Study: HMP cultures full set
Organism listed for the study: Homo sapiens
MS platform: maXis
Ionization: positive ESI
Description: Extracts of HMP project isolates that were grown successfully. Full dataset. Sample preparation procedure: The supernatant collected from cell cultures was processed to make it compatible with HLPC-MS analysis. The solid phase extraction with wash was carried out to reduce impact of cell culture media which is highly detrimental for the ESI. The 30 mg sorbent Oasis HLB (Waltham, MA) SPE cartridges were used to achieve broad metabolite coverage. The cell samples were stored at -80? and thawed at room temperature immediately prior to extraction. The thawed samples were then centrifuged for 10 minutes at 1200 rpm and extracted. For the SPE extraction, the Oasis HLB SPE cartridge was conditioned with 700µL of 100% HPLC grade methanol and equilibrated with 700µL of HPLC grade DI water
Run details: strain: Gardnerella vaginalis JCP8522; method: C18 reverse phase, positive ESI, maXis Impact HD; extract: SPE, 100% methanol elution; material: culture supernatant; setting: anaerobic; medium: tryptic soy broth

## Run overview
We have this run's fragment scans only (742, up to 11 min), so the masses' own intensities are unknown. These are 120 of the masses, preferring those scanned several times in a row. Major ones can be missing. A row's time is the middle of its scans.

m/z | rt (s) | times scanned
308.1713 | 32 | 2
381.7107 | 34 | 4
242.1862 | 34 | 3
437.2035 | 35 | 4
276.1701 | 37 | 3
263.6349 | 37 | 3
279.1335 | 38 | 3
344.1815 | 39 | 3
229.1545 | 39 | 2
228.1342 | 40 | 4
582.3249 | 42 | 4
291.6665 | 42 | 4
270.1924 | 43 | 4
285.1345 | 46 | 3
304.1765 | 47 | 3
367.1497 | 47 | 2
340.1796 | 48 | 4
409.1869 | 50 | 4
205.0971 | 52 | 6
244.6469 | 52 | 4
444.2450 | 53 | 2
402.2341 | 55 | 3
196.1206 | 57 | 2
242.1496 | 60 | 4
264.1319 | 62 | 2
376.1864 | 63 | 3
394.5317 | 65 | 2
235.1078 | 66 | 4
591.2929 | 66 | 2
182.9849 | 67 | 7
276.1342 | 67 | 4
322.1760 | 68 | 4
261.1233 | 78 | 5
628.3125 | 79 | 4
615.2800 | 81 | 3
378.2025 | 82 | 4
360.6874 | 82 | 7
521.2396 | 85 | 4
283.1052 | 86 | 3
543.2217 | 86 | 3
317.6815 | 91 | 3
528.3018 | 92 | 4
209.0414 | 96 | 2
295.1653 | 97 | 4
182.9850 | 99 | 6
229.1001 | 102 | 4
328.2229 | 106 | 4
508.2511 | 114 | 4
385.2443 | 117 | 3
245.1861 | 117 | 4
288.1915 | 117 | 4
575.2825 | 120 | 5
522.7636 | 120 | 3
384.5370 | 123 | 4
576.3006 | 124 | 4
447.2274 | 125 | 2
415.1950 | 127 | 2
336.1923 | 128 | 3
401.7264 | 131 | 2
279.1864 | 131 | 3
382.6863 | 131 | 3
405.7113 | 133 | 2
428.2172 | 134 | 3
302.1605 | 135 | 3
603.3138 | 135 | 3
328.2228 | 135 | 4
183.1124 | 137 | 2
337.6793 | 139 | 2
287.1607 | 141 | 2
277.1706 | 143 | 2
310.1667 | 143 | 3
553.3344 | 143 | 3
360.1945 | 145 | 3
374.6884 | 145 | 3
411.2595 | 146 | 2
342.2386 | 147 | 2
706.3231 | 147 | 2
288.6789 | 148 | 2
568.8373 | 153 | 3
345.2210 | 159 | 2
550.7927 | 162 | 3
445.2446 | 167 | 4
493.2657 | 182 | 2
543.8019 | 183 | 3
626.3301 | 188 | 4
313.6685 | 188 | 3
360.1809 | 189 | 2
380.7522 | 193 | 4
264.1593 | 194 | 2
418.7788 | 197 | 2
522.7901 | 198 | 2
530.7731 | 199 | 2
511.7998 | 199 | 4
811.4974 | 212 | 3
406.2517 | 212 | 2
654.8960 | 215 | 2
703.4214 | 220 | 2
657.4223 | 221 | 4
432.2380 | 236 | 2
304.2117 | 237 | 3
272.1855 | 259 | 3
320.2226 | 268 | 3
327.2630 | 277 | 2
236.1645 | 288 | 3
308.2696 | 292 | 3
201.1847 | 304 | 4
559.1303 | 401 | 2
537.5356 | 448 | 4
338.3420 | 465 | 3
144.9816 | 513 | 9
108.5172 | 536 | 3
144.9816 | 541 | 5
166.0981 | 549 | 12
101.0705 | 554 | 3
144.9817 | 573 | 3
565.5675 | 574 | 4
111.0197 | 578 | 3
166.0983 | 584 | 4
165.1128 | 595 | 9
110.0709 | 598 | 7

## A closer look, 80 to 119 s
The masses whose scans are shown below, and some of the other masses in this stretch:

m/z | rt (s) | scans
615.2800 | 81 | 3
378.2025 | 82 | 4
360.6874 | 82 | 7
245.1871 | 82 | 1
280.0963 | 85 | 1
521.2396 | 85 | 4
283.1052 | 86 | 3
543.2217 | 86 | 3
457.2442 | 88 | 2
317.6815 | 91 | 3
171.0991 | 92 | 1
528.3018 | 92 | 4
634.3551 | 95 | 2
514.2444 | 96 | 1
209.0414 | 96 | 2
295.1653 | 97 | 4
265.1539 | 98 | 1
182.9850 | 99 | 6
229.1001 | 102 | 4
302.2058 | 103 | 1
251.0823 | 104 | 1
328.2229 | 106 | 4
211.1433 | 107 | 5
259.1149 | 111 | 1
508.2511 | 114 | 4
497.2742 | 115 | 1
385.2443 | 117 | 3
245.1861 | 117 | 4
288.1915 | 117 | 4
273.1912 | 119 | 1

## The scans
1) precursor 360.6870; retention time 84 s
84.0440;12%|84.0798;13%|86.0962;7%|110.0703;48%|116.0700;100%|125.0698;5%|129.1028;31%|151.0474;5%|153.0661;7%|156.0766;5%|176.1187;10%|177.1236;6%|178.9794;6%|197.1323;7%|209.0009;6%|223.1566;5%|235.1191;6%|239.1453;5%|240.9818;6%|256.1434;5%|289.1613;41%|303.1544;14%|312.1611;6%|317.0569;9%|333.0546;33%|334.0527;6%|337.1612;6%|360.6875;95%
By mass alone: 129.1028 C6H13N2O+, 116.0700 C5H10NO2+, 86.0962 C5H12N+, 84.0798 C5H10N+, 84.0440 C4H6NO+.

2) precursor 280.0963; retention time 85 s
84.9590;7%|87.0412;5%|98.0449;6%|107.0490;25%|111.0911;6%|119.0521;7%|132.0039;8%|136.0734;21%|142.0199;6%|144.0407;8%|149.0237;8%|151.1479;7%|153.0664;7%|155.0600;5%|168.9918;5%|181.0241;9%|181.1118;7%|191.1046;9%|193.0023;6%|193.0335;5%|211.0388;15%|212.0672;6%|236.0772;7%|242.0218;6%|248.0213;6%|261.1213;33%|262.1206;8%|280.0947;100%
By mass alone: 111.0911 C6H11N2+.

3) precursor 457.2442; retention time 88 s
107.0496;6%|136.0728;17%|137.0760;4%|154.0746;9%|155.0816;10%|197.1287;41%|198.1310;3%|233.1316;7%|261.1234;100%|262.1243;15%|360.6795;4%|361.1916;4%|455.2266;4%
Tentatively Mabetailiamide, CC(C)C1NC(=O)C2CCCN2C(=O)C(Cc2ccc(O)cc2)NC(=O)C2CCCN2C1=O or a related isomer (C24H32N4O5, [M+H]+). Likely class: Carboxylic acids and derivatives.
Peak formulas, by exact mass: 361.1916 C23H25N2O2+; 261.1234 C14H17N2O3+ (C10H16N2O2 lost); 233.1316 C18H17+; 197.1287 C10H17N2O2+; 155.0816 C7H11N2O2+; 107.0496 C7H7O+

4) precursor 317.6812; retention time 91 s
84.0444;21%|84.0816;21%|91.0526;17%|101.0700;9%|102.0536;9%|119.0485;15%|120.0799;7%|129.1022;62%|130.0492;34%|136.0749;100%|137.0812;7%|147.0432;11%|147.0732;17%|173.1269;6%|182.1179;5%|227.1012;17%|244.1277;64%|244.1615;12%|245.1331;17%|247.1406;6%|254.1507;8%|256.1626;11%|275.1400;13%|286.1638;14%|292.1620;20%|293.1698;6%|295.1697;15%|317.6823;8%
By mass alone: 102.0536 C4H8NO2+, 101.0700 C4H9N2O+, 84.0816 C5H10N+, 84.0444 C4H6NO+. Often a marker: 84.0816 (lysine or pipecolate immonium), 84.0444 (glutamate or glutamine fragment); isomers are possible.

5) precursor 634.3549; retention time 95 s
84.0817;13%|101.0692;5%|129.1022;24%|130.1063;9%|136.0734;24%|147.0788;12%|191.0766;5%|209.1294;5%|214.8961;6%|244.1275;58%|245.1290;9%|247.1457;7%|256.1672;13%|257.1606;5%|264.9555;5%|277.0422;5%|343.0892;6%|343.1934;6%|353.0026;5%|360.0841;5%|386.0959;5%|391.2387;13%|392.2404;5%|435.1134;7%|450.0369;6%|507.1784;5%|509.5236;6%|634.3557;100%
C30H48N7O8+; most likely C30H47N7O8 as [M+H]+. No structure assigned. A better scan would help confirm this.
Peak formulas, by exact mass: 634.3557 C30H48N7O8+ precursor; 391.2387 C25H31N2O2+; 257.1606 C11H21N4O3+; 247.1457 C19H19+; 244.1275 C10H18N3O4+; 191.0766 C5H11N4O4+; 129.1022 C6H13N2O+; 84.0817 C5H10N+
Chance of each structure for C30H47N7O8 [M+H]+: CC(C)C(NC(=O)C(CCCCN)NC(=O)C(N)Cc1ccc(O)cc1)C(=O)N1CCCC1C(=O)NC(CCC(N)=O)C(=O)O (in silico) (10%); CC(C)C(NC(=O)C(Cc1ccc(O)cc1)NC(=O)C(N)CCCCN)C(=O)N1CCCC1C(=O)NC(CCC(N)=O)C(=O)O (in silico) (3%); not listed (87%)

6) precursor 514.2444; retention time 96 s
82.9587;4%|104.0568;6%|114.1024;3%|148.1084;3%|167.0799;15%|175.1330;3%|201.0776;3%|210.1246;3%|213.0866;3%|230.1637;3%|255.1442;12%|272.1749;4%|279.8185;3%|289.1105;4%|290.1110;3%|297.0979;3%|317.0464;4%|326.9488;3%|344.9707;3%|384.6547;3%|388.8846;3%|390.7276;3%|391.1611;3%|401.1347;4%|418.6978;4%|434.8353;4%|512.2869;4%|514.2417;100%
C21H36N7O6S+; most likely C21H35N7O6S as [M+H]+. No structure assigned. A better scan would help confirm this.
Peak formulas, by exact mass: 514.2417 C21H36N7O6S+ precursor; 272.1749 C16H22N3O+; 255.1442 C11H19N4O3+; 230.1637 C14H20N3+; 175.1330 C9H19O3+; 167.0799 C8H11N2O2+; 114.1024 C5H12N3+

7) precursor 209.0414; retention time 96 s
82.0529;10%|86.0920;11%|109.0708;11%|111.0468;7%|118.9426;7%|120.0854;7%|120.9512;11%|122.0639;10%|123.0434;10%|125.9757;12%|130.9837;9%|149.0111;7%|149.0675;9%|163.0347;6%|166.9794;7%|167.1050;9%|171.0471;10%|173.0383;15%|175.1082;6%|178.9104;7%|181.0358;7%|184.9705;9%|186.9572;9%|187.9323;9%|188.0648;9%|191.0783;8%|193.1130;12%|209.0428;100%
Best ion formula, uncertain: C8H10NaO5+. Another ion of the same compound would help confirm this.

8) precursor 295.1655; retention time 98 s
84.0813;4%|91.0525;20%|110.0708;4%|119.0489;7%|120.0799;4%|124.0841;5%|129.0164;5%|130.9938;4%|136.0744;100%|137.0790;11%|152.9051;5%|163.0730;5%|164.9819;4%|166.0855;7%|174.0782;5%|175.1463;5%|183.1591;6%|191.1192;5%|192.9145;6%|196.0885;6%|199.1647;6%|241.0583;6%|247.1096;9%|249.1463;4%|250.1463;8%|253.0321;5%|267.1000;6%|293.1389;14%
Tentatively H-Tyr-Leu-OH, CC(C)CC(NC(=O)C(N)Cc1ccc(O)cc1)C(=O)O or a related isomer (C15H22N2O4, [M+H]+). Likely class: Carboxylic acids and derivatives.
Peak formulas, by exact mass: 175.1463 C13H19+ (C2H4N2O4 lost); 166.0855 C9H12NO2+ (C6H11NO2 lost); 136.0744 C8H10NO+ (C7H13NO3 lost); 120.0799 C8H10N+ (C7H13NO4 lost); 119.0489 C8H7O+ (C7H16N2O3 lost); 84.0813 C5H10N+

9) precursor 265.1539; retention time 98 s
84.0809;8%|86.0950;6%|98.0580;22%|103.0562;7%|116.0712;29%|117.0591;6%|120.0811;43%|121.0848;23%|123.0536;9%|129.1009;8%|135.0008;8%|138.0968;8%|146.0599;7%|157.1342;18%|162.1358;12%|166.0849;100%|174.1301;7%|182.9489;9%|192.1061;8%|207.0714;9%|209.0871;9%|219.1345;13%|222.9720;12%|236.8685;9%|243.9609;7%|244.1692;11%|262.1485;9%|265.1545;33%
Best ion formula, uncertain: C14H21N2O3+. Likely class: Carboxylic acids and derivatives.
Peak formulas, by exact mass: 265.1545 C14H21N2O3+ precursor; 166.0849 C9H12NO2+ (C5H9NO lost); 146.0599 C9H8NO+ (C5H13NO2 lost); 129.1009 C6H13N2O+ (C8H8O2 lost); 123.0536 C6H7N2O+ (C8H14O2 lost); 121.0848 C5H13O3+ (C9H8N2 lost); 120.0811 C8H10N+ (C6H11NO3 lost); 116.0712 C5H10NO2+ (C9H11NO lost); 86.0950 C5H12N+ (C9H9NO3 lost); 84.0809 C5H10N+ (C9H11NO3 lost)
Chance of each structure for C14H20N2O3 [M+H]+: 2-(5-aminopentanoylamino)-3-phenylpropanoic acid, NCCCCC(=O)NC(Cc1ccccc1)C(=O)O (29%); 2-(4-aminopentanoylamino)-3-phenylpropanoic acid, CC(N)CCC(=O)NC(Cc1ccccc1)C(=O)O (9%); Valylphenylalanine, CC(C)C(N)C(=O)NC(Cc1ccccc1)C(=O)O (3%); not listed (59%)

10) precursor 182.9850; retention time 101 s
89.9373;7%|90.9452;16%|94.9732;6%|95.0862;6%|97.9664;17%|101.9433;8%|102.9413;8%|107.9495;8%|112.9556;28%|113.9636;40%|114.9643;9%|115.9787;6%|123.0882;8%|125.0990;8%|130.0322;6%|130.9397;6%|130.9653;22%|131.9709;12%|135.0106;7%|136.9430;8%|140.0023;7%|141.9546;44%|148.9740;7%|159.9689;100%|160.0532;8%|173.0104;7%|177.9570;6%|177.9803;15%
Likely inorganic or metal-containing ion.

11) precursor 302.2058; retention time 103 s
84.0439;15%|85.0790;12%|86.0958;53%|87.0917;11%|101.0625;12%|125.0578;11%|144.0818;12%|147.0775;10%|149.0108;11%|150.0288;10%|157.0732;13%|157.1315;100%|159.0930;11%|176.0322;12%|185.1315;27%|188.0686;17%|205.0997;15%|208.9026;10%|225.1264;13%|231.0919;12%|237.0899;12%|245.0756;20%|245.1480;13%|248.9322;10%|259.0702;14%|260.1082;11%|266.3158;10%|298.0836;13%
Best ion formula, uncertain: C14H28N3O4+. A better scan would help confirm this. Much of the strong signal is not assigned to this ion.

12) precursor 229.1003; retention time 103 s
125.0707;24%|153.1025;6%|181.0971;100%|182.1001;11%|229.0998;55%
Tentatively cyclo(methionylpropyl), CSCCC1NC(=O)C2CCCN2C1=O or a related isomer (C10H16N2O2S, [M+H]+).
Peak formulas, by exact mass: 229.0998 C10H17N2O2S+ precursor; 181.0971 C9H13N2O2+ (CH4S lost); 153.1025 C8H13N2O+ (C2H4OS lost); 125.0707 C6H9N2O+ (C4H8OS lost)

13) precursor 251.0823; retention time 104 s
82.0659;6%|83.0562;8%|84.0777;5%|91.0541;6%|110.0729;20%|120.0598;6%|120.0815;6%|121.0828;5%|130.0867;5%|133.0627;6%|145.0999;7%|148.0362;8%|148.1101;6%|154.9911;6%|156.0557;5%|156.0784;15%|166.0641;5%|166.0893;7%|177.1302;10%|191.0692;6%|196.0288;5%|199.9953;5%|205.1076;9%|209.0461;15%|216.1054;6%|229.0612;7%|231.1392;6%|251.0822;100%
Comes out with scan 12, and the two masses fit one molecule, C10H16N2O2S, as [M+H]+ there and [M+Na]+ here. The ion is then C10H16N2NaO2S+.
Peak formulas, by exact mass: 251.0822 C10H16N2NaO2S+ precursor; 166.0641 C7H13NNaS+ (C3H3NO2 lost); 156.0784 C9H11NNa+ (CH5NO2S lost); 148.1101 C8H15NNa+ (C2HNO2S lost); 148.0362 C6H7NNaO2+ (C4H9NS lost); 133.0627 C7H10NaO+ (C3H6N2OS lost); 130.0867 C6H12NO2+ (C4H4NNaS lost); 91.0541 C7H7+ (C3H9N2NaO2S lost); 82.0659 C5H8N+ (C5H8NNaO2S lost)

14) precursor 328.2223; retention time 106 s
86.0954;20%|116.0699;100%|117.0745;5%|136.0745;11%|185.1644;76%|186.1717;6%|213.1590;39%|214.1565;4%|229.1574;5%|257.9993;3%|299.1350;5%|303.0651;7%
C16H30N3O4+; most likely C16H29N3O4 as [M+H]+. No structure assigned. Likely class: Carboxylic acids and derivatives.
Peak formulas, by exact mass: 214.1565 C15H20N+; 213.1590 C11H21N2O2+ (C5H9NO2 lost); 185.1644 C10H21N2O+ (C6H9NO3 lost); 136.0745 C8H10NO+ (C8H20N2O3 lost); 116.0699 C5H10NO2+; 86.0954 C5H12N+
Chance of each structure for C16H29N3O4 [M+H]+: Ile-Val-Pro, CCC(C)C(N)C(=O)NC(C(=O)N1CCCC1C(=O)O)C(C)C (10%); Val-Ile-Pro, CCC(C)C(NC(=O)C(N)C(C)C)C(=O)N1CCCC1C(=O)O (8%); Leu-Val-Pro, CC(C)CC(N)C(=O)NC(C(=O)N1CCCC1C(=O)O)C(C)C (6%); Val-Leu-Pro, CC(C)CC(NC(=O)C(N)C(C)C)C(=O)N1CCCC1C(=O)O (4%); not listed (72%)

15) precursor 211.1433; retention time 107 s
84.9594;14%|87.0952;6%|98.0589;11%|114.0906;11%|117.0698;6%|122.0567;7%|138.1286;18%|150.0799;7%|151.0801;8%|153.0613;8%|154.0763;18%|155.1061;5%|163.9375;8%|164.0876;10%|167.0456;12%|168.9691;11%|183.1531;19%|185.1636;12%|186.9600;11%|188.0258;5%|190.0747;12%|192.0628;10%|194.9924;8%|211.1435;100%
Composition C11H19N2O2+; not identified further.

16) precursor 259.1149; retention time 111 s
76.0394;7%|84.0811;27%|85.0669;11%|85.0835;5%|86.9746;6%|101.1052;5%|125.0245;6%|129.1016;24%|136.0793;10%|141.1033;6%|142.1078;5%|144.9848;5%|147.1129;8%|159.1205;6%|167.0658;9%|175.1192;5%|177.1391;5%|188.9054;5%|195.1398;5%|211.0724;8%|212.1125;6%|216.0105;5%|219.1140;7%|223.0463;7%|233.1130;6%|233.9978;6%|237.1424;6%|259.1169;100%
By mass alone: 84.0811 C5H10N+, 76.0394 C2H6NO2+. Often a marker: 84.0811 (lysine or pipecolate immonium); isomers are possible.

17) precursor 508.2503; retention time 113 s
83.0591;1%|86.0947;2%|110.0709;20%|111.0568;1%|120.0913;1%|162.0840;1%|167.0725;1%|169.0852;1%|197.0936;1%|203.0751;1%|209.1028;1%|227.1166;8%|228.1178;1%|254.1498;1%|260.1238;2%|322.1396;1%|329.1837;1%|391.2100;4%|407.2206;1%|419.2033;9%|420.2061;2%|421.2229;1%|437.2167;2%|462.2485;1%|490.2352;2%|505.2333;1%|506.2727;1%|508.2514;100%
C22H34N7O7+; most likely C22H33N7O7 as [M+H]+. No structure assigned. Likely class: Polypeptides.
Peak formulas, by exact mass: 508.2514 C22H34N7O7+ precursor; 490.2352 C22H32N7O6+ (H2O lost); 419.2033 C19H27N6O5+ (C3H7NO2 lost); 329.1837 C19H25N2O3+ (C3H9N5O4 lost); 322.1396 C15H20N3O5+ (C7H14N4O2 lost); 254.1498 C12H20N3O3+; 227.1166 C14H15N2O+; 209.1028 C9H13N4O2+; 169.0852 C9H13O3+; 110.0709 C5H8N3+; 83.0591 C4H7N2+
Chance of each structure for C22H33N7O7 [M+H]+: CC(C)CC(NC(=O)CNC(=O)C1CCC(=O)N1)C(=O)NC(Cc1cnc[nH]1)C(=O)NC(C)C(=O)O (in silico) (12%); CCC(C)C(NC(=O)CNC(=O)C1CCC(=O)N1)C(=O)NC(Cc1cnc[nH]1)C(=O)NC(C)C(=O)O (in silico) (7%); not listed (81%)

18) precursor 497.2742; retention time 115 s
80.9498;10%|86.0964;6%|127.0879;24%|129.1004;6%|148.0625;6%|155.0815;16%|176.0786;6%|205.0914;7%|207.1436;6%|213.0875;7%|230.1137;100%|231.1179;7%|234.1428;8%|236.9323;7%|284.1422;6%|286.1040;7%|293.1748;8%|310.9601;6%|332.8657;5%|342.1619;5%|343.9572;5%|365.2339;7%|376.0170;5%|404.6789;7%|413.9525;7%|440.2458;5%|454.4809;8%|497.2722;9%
C22H37N6O7+; most likely C22H36N6O7 as [M+H]+. No structure assigned. Likely class: Polypeptides. A better scan would help confirm this.
Peak formulas, by exact mass: 497.2722 C22H37N6O7+ precursor; 440.2458 C20H34N5O6+ (C2H3NO lost); 342.1619 C15H24N3O6+ (C7H13N3O lost); 293.1748 C17H25O4+; 234.1428 C9H20N3O4+; 207.1436 C7H19N4O3+; 205.0914 C6H13N4O4+; 155.0815 C7H11N2O2+; 86.0964 C5H12N+
Chance of each structure for C22H36N6O7 [M+H]+: CCC(C)C(NC(=O)C1CCCN1C(=O)CN)C(=O)N1CCCC1C(=O)NC(CC(N)=O)C(=O)O (19%); CCC(C)C(NC(=O)CNC(=O)C1CCCN1)C(=O)N1CCCC1C(=O)NC(CC(N)=O)C(=O)O (in silico) (3%); not listed (78%)

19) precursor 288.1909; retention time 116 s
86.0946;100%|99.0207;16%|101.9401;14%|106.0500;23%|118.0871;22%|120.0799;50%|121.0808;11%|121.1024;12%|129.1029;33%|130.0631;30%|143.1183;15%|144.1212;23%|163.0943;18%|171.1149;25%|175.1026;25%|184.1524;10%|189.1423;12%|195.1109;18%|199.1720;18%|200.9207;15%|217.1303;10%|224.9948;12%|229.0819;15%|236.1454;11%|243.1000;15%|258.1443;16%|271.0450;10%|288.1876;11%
Composition C13H26N3O4+; not identified further. A better scan would help confirm this. Much of the strong signal is not assigned to this ion.

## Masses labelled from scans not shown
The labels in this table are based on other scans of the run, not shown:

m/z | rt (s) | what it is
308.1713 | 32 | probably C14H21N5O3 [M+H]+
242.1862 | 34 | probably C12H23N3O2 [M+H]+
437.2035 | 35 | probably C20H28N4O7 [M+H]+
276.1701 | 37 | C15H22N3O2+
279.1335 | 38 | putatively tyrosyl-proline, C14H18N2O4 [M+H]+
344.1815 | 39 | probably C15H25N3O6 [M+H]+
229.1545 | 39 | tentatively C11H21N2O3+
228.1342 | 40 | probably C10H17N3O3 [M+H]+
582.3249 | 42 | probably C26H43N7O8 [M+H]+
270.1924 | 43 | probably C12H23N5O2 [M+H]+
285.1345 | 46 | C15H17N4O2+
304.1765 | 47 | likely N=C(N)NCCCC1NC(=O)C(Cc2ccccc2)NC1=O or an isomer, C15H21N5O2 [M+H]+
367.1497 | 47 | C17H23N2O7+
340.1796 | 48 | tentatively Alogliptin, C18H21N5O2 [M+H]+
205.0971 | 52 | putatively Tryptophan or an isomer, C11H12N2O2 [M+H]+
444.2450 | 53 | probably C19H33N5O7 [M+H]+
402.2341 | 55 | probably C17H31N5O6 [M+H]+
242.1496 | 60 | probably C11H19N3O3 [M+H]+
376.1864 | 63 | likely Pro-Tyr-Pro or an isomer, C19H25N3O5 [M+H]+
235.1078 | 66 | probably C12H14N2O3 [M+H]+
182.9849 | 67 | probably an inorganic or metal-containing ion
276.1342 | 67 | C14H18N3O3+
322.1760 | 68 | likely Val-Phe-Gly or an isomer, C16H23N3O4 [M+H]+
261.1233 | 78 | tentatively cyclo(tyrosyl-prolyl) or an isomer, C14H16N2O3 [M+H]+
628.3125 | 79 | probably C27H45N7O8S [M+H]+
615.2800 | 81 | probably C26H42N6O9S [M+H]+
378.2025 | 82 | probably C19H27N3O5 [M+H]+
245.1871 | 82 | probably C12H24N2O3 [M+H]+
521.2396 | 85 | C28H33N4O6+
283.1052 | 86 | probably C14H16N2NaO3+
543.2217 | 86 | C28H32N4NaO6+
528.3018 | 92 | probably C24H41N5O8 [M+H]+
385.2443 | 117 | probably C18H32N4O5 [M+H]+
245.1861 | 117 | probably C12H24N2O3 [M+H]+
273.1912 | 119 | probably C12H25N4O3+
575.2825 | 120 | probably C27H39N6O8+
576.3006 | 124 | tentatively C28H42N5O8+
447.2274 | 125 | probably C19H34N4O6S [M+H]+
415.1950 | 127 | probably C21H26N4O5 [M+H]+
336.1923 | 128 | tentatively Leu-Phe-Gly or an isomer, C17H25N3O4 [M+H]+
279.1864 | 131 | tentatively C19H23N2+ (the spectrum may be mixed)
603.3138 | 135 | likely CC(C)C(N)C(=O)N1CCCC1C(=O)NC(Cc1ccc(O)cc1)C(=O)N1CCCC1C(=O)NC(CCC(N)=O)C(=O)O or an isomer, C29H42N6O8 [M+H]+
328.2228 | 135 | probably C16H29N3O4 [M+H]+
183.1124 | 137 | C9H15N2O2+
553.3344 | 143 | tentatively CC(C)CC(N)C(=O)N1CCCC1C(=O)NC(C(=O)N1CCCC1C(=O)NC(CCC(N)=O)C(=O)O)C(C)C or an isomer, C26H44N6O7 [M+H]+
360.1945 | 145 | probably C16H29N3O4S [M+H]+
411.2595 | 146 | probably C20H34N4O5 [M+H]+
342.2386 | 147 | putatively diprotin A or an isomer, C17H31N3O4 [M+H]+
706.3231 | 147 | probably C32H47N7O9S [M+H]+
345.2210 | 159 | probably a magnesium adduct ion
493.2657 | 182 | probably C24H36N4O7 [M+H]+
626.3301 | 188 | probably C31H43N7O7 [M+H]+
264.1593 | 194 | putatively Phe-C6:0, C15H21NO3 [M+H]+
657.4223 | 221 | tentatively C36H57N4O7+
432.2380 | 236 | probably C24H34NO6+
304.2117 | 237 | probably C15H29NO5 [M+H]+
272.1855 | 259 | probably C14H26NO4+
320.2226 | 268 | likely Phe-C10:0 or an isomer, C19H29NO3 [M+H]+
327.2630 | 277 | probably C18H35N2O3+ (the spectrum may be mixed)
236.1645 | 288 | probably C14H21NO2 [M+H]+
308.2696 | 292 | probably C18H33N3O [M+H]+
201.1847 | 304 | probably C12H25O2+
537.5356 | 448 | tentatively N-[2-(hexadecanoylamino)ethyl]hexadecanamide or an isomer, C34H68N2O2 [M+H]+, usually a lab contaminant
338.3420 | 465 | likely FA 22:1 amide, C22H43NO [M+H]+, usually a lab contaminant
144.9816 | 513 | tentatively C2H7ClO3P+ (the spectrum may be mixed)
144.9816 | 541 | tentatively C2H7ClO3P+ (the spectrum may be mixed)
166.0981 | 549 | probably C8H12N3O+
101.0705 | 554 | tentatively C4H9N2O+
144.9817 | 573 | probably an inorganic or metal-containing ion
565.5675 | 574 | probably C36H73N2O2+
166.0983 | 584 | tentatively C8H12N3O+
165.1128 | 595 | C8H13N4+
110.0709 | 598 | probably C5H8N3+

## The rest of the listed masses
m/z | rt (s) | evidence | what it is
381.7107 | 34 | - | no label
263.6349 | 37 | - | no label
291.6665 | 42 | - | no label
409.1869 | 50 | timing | probably [2M+H]+ of the molecule that gives 205.0971 (putatively Tryptophan or an isomer)
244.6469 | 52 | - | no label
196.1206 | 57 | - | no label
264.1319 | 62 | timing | probably [M+Na]+ of the molecule that gives 242.1496 (C11H19N3O3)
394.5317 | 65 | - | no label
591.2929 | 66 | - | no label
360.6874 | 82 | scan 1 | no label
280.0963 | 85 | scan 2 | no label
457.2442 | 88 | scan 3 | tentatively Mabetailiamide or an isomer, C24H32N4O5 [M+H]+
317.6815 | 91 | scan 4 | no label
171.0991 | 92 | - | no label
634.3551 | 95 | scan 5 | probably C30H47N7O8 [M+H]+
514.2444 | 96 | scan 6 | probably C21H35N7O6S [M+H]+
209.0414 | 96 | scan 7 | tentatively C8H10NaO5+
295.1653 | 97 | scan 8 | tentatively H-Tyr-Leu-OH or an isomer, C15H22N2O4 [M+H]+
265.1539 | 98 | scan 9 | tentatively C14H21N2O3+
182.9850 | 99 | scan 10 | probably an inorganic or metal-containing ion
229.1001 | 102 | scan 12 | tentatively cyclo(methionylpropyl) or an isomer, C10H16N2O2S [M+H]+
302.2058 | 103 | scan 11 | tentatively C14H28N3O4+ (the spectrum may be mixed)
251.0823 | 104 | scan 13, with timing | probably [M+Na]+ of the molecule that gives 229.1001 (tentatively cyclo(methionylpropyl) or an isomer)
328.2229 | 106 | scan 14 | probably C16H29N3O4 [M+H]+
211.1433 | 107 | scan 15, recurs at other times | probably C11H19N2O2+ (perhaps background, or a peak's tail)
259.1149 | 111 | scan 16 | no label
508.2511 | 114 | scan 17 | probably C22H33N7O7 [M+H]+
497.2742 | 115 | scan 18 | probably C22H36N6O7 [M+H]+
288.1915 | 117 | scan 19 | probably C13H26N3O4+ (the spectrum may be mixed)
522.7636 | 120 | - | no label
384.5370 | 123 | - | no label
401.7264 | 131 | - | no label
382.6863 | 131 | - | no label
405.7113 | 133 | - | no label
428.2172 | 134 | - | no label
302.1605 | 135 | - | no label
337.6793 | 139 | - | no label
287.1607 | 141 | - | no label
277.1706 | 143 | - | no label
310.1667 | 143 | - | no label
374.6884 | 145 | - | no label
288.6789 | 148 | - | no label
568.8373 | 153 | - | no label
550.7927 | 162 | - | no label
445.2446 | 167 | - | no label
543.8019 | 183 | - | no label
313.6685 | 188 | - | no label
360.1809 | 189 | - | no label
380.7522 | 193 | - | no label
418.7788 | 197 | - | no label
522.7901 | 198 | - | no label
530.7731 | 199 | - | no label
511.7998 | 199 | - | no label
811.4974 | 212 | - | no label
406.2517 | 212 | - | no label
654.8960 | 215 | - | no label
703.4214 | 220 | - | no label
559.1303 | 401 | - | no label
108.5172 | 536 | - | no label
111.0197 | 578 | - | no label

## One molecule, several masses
- At 52 s, 2 masses probably come from one molecule, putatively Tryptophan or an isomer (C11H12N2O2): 205.0971 [M+H]+ and 409.1869 [2M+H]+.
- At 60 s, 2 masses probably come from one molecule, C11H19N3O3: 242.1496 [M+H]+ and 264.1319 [M+Na]+.
- At 102 s, 2 masses probably come from one molecule, tentatively cyclo(methionylpropyl) or an isomer (C10H16N2O2S): 229.1001 [M+H]+ and 251.0823 [M+Na]+.